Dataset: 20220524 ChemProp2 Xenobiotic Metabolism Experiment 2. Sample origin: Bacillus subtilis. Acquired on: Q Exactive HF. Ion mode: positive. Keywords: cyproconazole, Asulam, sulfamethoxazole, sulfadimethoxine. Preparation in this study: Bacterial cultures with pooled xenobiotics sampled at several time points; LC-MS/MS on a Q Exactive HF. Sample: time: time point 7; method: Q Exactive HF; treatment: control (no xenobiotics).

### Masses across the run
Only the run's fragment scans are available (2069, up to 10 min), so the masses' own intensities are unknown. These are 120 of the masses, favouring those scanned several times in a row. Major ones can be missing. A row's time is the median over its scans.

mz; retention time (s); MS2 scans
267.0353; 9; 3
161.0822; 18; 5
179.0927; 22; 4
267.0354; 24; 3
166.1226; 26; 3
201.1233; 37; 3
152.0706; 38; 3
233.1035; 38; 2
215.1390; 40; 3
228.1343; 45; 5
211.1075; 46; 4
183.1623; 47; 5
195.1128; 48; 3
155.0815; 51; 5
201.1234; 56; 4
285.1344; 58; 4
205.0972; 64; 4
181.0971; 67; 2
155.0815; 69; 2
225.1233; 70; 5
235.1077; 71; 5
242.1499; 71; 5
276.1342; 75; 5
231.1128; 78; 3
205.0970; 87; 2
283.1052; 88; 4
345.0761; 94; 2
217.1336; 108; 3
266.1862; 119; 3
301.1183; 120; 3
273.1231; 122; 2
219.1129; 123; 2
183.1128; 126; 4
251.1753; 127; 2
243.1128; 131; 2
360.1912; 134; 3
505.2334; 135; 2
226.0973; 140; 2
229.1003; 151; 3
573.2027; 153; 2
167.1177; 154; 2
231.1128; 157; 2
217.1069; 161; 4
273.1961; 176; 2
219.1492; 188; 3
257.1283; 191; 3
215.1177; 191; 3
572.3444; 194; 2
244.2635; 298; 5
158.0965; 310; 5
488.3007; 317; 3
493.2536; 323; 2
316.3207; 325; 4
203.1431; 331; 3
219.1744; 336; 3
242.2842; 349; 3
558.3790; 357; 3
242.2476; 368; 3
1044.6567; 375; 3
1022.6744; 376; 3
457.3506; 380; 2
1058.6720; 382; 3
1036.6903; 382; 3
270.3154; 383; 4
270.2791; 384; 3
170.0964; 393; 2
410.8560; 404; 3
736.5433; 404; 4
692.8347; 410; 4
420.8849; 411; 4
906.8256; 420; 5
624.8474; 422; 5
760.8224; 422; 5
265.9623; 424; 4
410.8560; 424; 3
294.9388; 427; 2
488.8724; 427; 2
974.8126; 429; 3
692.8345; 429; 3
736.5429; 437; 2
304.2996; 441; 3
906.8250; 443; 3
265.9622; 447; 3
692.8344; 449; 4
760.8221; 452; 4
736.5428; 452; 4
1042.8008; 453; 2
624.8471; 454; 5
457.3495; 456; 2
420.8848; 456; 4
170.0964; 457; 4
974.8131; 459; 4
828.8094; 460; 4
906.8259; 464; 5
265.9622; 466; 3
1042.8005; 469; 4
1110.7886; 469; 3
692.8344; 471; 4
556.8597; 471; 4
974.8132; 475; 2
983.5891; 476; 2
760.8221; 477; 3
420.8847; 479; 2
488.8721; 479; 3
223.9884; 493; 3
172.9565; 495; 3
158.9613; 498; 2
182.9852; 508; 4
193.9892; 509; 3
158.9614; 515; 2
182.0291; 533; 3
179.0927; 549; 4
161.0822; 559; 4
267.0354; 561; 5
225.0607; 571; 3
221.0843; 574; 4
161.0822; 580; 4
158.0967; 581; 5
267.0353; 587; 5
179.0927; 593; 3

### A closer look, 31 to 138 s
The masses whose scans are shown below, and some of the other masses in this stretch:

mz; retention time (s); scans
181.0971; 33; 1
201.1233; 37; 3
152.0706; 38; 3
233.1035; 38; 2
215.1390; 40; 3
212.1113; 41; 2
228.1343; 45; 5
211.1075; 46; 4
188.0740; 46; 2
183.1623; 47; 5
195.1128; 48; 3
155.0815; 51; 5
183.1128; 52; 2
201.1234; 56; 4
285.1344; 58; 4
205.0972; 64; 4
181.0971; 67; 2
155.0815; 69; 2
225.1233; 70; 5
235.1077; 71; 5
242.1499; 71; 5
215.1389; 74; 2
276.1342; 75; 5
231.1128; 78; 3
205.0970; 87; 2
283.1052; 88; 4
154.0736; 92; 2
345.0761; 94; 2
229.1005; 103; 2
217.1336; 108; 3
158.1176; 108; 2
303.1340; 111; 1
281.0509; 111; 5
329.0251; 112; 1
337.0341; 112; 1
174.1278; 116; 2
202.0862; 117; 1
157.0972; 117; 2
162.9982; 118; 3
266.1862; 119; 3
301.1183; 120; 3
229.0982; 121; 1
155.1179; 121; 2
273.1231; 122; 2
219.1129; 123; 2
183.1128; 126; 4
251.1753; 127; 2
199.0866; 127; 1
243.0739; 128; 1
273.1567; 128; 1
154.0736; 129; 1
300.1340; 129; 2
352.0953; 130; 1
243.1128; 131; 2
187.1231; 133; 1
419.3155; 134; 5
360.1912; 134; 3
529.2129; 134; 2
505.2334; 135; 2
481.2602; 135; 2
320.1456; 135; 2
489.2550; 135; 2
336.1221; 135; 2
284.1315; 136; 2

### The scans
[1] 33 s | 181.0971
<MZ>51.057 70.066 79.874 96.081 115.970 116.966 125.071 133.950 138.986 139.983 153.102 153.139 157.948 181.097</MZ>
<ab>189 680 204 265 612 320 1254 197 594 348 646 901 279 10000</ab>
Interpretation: Best ion formula, uncertain: C9H13N2O2+. This spectrum alone may not be enough to confirm it.

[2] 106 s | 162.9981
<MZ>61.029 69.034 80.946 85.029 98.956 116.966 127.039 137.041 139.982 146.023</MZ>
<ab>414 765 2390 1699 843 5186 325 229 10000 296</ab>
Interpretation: Likely inorganic or metal-containing ion. This scan alone may not settle the call. (p = 0.78)

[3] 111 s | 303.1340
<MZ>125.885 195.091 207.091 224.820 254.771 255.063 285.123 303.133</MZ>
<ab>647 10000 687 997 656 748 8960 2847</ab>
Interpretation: Tentatively Aspergillspin B, OCC(O)C(O)CC(O)c1nccc2c1[nH]c1ccccc12 (C16H18N2O4, [M+H]+). (p = 0.53).
Possible structures for C16H18N2O4 [M+H]+ (probability): Aspergillspin B, OCC(O)C(O)CC(O)c1nccc2c1[nH]c1ccccc12, p=53%; something else, p=47%
Annotated peaks: 303.133 = C16H19N2O4+ (precursor); 285.123 = C16H17N2O3+ (H2O lost); 195.091 = C13H11N2+ (C3H8O4 lost)

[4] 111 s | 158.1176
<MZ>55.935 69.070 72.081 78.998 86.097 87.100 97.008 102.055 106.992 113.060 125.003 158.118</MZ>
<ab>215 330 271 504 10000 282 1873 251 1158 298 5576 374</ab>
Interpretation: C8H16NO2+; most likely C8H15NO2 as [M+H]+. No structure assigned. This scan alone may not settle the call. (p = 0.83).
Annotated peaks: 158.118 = C8H16NO2+ (precursor); 86.097 = C5H12N+ (C3H4O2 lost)

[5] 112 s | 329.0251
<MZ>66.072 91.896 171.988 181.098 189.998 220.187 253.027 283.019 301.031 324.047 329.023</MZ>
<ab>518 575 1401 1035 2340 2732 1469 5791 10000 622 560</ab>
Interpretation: Precursor loses CO to 301.031, CH2O2 to 283.019. Candidate ion formulas, none certain: C11H9N2O10+, score 0.90. If right, neutral C11H8N2O10, [M+H]+. Under C11H9N2O10+: assigned ions: 301.031 C10H9N2O9+, 283.019 C10H7N2O8+, 189.998 C5H4NO7+.

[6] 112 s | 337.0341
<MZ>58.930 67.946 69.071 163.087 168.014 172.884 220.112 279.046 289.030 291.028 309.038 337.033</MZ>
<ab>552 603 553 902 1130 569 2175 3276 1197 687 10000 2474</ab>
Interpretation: Candidate ion formulas, none certain: C10H13N2O9S+, score 0.15.

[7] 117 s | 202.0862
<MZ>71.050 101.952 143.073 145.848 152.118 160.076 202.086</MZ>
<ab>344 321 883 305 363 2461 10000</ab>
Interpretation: Best ion formula, uncertain: C12H12NO2+. (p = 0.71).
Possible structures for C12H11NO2 [M+H]+ (probability): CC(=O)Nc1cccc2ccc(O)cc12, p=17%; something else, p=83%
Annotated peaks: 202.086 = C12H12NO2+ (precursor); 160.076 = C10H10NO+ (C2H2O lost); 143.073 = C10H9N+•; 71.050 = C4H7O+ (C8H5NO lost)

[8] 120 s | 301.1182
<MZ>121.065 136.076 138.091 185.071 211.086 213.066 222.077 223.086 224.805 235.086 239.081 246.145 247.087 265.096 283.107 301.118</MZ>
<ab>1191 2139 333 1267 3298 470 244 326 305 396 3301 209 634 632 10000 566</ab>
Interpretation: Tentatively 3,4,5-trihydroxy-1-(9H-pyrido[3,4-b]indol-1-yl)pentan-1-one, O=C(CC(O)C(O)CO)c1nccc2c1[nH]c1ccccc12 (C16H16N2O4, [M+H]+). (p = 0.63). Likely class: Harmala alkaloids.
Possible structures for C16H16N2O4 [M+H]+ (probability): 3,4,5-trihydroxy-1-(9H-pyrido[3,4-b]indol-1-yl)pentan-1-one, O=C(CC(O)C(O)CO)c1nccc2c1[nH]c1ccccc12, p=63%; 3,4,5-trihydroxy-2-(9H-pyrido[3,4-b]indol-1-yl)pentanal, O=CC(c1nccc2c1[nH]c1ccccc12)C(O)C(O)CO, p=3%; something else, p=34%
Annotated peaks: 301.118 = C16H17N2O4+ (precursor); 283.107 = C16H15N2O3+ (H2O lost); 247.087 = C16H11N2O+ (3 H2O lost); 239.081 = C14H11N2O2+ (C2H6O2 lost); 213.066 = C12H9N2O2+ (C4H8O2 lost); 211.086 = C13H11N2O+ (C3H6O3 lost); 185.071 = C11H9N2O+ (C5H8O3 lost); 136.076 = C8H10NO+ (C8H7NO3 lost); 121.065 = C8H9O+ (C8H8N2O3 lost)

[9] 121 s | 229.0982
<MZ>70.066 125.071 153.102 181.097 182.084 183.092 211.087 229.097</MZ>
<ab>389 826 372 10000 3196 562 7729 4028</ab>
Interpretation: C13H13N2O2+; most likely C13H12N2O2 as [M+H]+. No structure assigned. (p = 0.85).
Annotated peaks: 229.097 = C13H13N2O2+ (precursor); 211.087 = C13H11N2O+ (H2O lost); 183.092 = C12H11N2+ (CH2O2 lost); 182.084 = C12H10N2+•; 125.071 = C6H9N2O+ (C7H4O lost)

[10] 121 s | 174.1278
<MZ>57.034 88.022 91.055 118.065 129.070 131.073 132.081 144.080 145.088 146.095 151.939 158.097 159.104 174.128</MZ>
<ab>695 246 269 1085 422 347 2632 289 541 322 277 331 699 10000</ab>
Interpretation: [M+H]+ of C12H15N, probably 2,2,4-Trimethyl-1,2-dihydroquinoline, CC1=CC(C)(C)Nc2ccccc21. (p = 0.73).
Possible structures for C12H15N [M+H]+ (probability): 2,2,4-Trimethyl-1,2-dihydroquinoline, CC1=CC(C)(C)Nc2ccccc21, p=73%; something else, p=27%
Annotated peaks: 174.128 = C12H16N+ (precursor); 159.104 = C11H13N+•; 158.097 = C11H12N+ (CH4 lost); 145.088 = C10H11N+•; 144.080 = C10H10N+ (C2H6 lost); 132.081 = C9H10N+ (C3H6 lost); 131.073 = C9H9N+•; 129.070 = C10H9+ (C2H7N lost); 118.065 = C8H8N+ (C4H8 lost); 91.055 = C7H7+ (C5H9N lost)

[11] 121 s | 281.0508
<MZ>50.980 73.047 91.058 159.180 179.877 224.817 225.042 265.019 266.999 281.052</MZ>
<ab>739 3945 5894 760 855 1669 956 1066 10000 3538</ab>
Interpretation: Likely siloxane background ion. (p = 0.95)

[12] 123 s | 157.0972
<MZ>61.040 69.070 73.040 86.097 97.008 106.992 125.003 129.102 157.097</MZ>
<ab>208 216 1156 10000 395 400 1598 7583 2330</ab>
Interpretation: C7H13N2O2+; most likely C7H12N2O2 as [M+H]+. No structure assigned. (p = 0.73).
Possible structures (probability): 5-isobutylhydantoin, CC(C)CC1NC(=O)NC1=O as [M+H]+, p=14%; 5-butan-2-ylimidazolidine-2,4-dione, CCC(C)C1NC(=O)NC1=O as [M+H]+, p=5%; CC(C)CC(NC(N)=O)C(=O)O as [M+H-H2O]+, p=4%; something else, p=77%
Annotated peaks: 157.097 = C7H13N2O2+ (precursor); 129.102 = C6H13N2O+ (CO lost); 86.097 = C5H12N+ (C2HNO2 lost); 73.040 = C2H5N2O+ (C5H8O lost)

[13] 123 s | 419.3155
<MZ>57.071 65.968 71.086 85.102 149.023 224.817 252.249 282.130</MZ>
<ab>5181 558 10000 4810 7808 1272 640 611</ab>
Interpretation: C26H43O4+; most likely C26H42O4 as [M+H]+. No structure assigned. (p = 0.97). Likely class: Benzene and substituted derivatives.
Annotated peaks: 149.023 = C8H5O3+; 85.102 = C6H13+; 71.086 = C5H11+; 57.071 = C4H9+

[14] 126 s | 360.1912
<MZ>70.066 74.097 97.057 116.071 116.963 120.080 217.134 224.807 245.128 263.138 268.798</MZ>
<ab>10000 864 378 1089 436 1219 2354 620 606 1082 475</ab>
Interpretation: [M+H]+ of C19H25N3O4; probably Pro-Phe-Pro, O=C(NC(Cc1ccccc1)C(=O)N1CCCC1C(=O)O)C1CCCN1 or a near isomer. (p = 0.75). Likely class: Polypeptides.
Annotated peaks: 245.128 = C14H17N2O2+ (C5H9NO2 lost); 217.134 = C13H17N2O+ (C6H9NO3 lost); 120.080 = C8H10N+; 116.071 = C5H10NO2+; 74.097 = C4H12N+; 70.066 = C4H8N+

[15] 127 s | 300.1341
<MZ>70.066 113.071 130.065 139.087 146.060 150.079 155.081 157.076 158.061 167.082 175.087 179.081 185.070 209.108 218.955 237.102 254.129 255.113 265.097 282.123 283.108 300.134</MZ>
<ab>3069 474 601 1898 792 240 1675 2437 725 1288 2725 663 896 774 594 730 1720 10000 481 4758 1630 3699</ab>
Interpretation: [M+H]+ of C16H17N3O3; a weak lead is O=C1C2CC3(O)c4ccccc4NC3N2C(=O)C2CCCN12 or something close to it. (p = 0.50).
Annotated peaks: 300.134 = C16H18N3O3+ (precursor); 283.108 = C16H15N2O3+ (NH3 lost); 282.123 = C16H16N3O2+ (H2O lost); 265.097 = C16H13N2O2+ (H2O + NH3 lost); 255.113 = C15H15N2O2+ (CH3NO lost); 254.129 = C15H16N3O+ (CH2O2 lost); 237.102 = C15H13N2O+ (CH5NO2 lost); 209.108 = C14H13N2+ (C2H5NO3 lost); 185.070 = C11H9N2O+ (C5H9NO2 lost); 179.081 = C9H11N2O2+ (C7H7NO lost); 175.087 = C10H11N2O+ (C6H7NO2 lost); 167.082 = C8H11N2O2+ (C8H7NO lost); 158.061 = C10H8NO+ (C6H10N2O2 lost); 157.076 = C10H9N2+ (C6H9NO3 lost); 155.081 = C7H11N2O2+ (C9H7NO lost); 146.060 = C9H8NO+ (C7H10N2O2 lost); 139.087 = C7H11N2O+ (C9H7NO2 lost); 130.065 = C9H8N+ (C7H10N2O3 lost); 113.071 = C5H9N2O+ (C11H9NO2 lost); 70.066 = C4H8N+

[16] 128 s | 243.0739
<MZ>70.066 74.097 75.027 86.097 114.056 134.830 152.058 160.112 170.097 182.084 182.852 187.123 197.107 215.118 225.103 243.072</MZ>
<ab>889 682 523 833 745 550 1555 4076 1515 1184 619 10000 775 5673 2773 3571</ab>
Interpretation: Not annotated.

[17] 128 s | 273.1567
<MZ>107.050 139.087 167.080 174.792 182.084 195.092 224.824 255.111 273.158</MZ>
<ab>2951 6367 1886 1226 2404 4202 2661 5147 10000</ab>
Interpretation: Composition C14H22N2NaO2+; not identified further. This ion alone may not settle the call.

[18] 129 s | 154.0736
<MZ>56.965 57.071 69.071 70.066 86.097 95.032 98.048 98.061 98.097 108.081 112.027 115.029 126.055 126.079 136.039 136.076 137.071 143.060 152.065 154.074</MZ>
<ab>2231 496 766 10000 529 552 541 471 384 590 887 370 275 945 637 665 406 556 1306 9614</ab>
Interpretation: Small ions: 108.081 C7H10N+.

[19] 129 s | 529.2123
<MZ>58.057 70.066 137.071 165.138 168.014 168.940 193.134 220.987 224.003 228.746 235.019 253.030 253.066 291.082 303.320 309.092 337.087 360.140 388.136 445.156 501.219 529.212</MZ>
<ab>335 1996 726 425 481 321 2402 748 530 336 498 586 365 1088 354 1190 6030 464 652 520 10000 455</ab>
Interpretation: Precursor loses CO to 501.219. Small ions: 137.071 C7H9N2O+.

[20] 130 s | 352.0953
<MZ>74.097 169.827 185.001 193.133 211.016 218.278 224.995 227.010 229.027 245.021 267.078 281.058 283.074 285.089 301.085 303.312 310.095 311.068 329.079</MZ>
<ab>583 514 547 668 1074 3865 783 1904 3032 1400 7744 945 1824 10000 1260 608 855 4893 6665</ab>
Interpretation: Probably not a sample metabolite as such: iron adduct ion, FeC14H22N3O4+. This scan alone may not settle the call. (p = 0.87)

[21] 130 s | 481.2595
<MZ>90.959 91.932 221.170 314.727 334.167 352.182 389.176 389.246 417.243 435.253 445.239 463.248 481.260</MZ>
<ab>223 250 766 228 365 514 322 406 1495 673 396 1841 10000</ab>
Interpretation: Precursor loses 2 H2O to 445.239, CH2O2 to 435.253.

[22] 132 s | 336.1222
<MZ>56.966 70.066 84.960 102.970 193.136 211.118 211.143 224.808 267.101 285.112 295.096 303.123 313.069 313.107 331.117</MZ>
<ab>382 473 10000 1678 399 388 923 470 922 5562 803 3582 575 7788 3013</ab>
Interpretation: Probably not a sample metabolite as such: calcium adduct ion, CaC14H22N3O4+. (p = 0.66)

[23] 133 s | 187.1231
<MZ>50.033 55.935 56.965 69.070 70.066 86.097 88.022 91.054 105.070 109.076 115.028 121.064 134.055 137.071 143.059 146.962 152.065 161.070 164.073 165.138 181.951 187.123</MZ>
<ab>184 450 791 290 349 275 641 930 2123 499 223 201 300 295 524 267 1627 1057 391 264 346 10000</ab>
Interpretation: Composition C12H15N2+; not identified further. This scan alone may not settle the call.

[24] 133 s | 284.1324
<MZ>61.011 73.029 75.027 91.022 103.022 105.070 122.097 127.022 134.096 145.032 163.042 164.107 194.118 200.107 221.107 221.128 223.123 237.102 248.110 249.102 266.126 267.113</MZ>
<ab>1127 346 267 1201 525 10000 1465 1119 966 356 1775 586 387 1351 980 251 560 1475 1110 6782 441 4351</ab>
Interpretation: C14H22NO3S+; most likely C14H21NO3S as [M+H]+. No structure assigned. (p = 0.84).
Annotated peaks: 248.110 = C14H18NOS+ (2 H2O lost); 200.107 = C13H14NO+; 164.107 = C10H14NO+ (C4H8O2S lost); 163.042 = C6H11O3S+ (C8H11N lost); 134.096 = C9H12N+ (C5H10O3S lost); 127.022 = C6H7OS+ (C8H15NO2 lost); 122.097 = C8H12N+ (C6H10O3S lost); 105.070 = C8H9+ (C6H13NO3S lost); 103.022 = C4H7OS+ (C10H15NO2 lost); 91.022 = C3H7OS+ (C11H15NO2 lost); 61.011 = C2H5S+

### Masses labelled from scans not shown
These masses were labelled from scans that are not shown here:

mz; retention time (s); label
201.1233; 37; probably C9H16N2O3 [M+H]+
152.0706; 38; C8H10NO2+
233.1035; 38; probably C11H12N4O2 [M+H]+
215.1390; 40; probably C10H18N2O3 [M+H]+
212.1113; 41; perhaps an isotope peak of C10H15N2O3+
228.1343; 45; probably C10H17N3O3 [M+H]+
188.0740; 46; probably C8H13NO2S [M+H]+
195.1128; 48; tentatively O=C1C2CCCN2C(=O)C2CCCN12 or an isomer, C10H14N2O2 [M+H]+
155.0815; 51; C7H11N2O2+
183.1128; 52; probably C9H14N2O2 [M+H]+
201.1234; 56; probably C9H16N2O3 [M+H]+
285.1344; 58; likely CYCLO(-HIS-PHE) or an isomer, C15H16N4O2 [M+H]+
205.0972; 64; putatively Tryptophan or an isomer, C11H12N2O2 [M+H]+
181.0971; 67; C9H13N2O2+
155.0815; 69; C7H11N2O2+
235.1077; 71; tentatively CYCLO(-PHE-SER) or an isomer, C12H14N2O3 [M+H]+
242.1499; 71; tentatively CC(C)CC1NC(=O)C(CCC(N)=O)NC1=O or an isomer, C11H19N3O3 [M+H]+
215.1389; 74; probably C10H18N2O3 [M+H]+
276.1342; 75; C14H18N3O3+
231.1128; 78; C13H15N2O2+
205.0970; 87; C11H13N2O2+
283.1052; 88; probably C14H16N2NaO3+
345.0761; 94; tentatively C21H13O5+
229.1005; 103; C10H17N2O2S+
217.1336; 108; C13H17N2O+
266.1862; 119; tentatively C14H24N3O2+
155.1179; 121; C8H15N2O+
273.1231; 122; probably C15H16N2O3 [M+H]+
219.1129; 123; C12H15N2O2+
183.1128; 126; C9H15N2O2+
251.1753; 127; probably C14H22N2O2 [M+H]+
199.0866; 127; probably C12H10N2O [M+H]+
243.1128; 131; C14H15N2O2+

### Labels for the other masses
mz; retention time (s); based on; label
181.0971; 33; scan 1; tentatively C9H13N2O2+
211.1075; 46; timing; probably [M+H-NH3]+ of the molecule that gives 228.1343 (C10H17N3O3)
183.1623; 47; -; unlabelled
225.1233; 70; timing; probably [M+H-NH3]+ of the molecule that gives 242.1499 (tentatively CC(C)CC1NC(=O)C(CCC(N)=O)NC1=O or an isomer)
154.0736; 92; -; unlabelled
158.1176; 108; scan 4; probably C8H15NO2 [M+H]+
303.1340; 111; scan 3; tentatively Aspergillspin B, C16H18N2O4 [M+H]+
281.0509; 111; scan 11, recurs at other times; probably a siloxane background ion (perhaps background, or a peak's tail)
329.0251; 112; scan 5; unlabelled
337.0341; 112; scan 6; unlabelled
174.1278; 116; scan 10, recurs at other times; likely 2,2,4-Trimethyl-1,2-dihydroquinoline, C12H15N [M+H]+, usually a lab contaminant (perhaps background, or a peak's tail)
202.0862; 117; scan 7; tentatively C12H12NO2+
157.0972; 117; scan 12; probably C7H12N2O2 [M+H]+
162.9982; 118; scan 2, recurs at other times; probably an inorganic or metal-containing ion (perhaps background, or a peak's tail)
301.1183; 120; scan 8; tentatively 3,4,5-trihydroxy-1-(9H-pyrido[3,4-b]indol-1-yl)pentan-1-one, C16H16N2O4 [M+H]+
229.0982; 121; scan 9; probably C13H12N2O2 [M+H]+
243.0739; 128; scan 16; unlabelled
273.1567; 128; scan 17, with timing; probably [M+Na]+ of the molecule that gives 251.1753 (C14H22N2O2)
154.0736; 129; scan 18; unlabelled
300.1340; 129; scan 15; tentatively O=C1C2CC3(O)c4ccccc4NC3N2C(=O)C2CCCN12 or an isomer, C16H17N3O3 [M+H]+
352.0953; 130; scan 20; probably an iron adduct ion
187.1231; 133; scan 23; probably C12H15N2+
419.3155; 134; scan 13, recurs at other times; probably C26H42O4 [M+H]+ (perhaps background, or a peak's tail)
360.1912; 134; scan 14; likely Pro-Phe-Pro or an isomer, C19H25N3O4 [M+H]+
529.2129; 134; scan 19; unlabelled
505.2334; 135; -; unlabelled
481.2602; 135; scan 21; unlabelled
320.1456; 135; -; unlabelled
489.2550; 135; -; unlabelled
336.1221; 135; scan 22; probably a calcium adduct ion
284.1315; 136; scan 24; probably C14H21NO3S [M+H]+

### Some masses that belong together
- At 45 s, 2 masses probably come from one molecule, C10H17N3O3: 228.1343 [M+H]+ and 211.1075 [M+H-NH3]+.
- At 71 s, 2 masses probably come from one molecule, tentatively CC(C)CC1NC(=O)C(CCC(N)=O)NC1=O or an isomer (C11H19N3O3): 242.1499 [M+H]+ and 225.1233 [M+H-NH3]+.
- At 127 s, 2 masses probably come from one molecule, C14H22N2O2: 251.1753 [M+H]+ and 273.1567 [M+Na]+.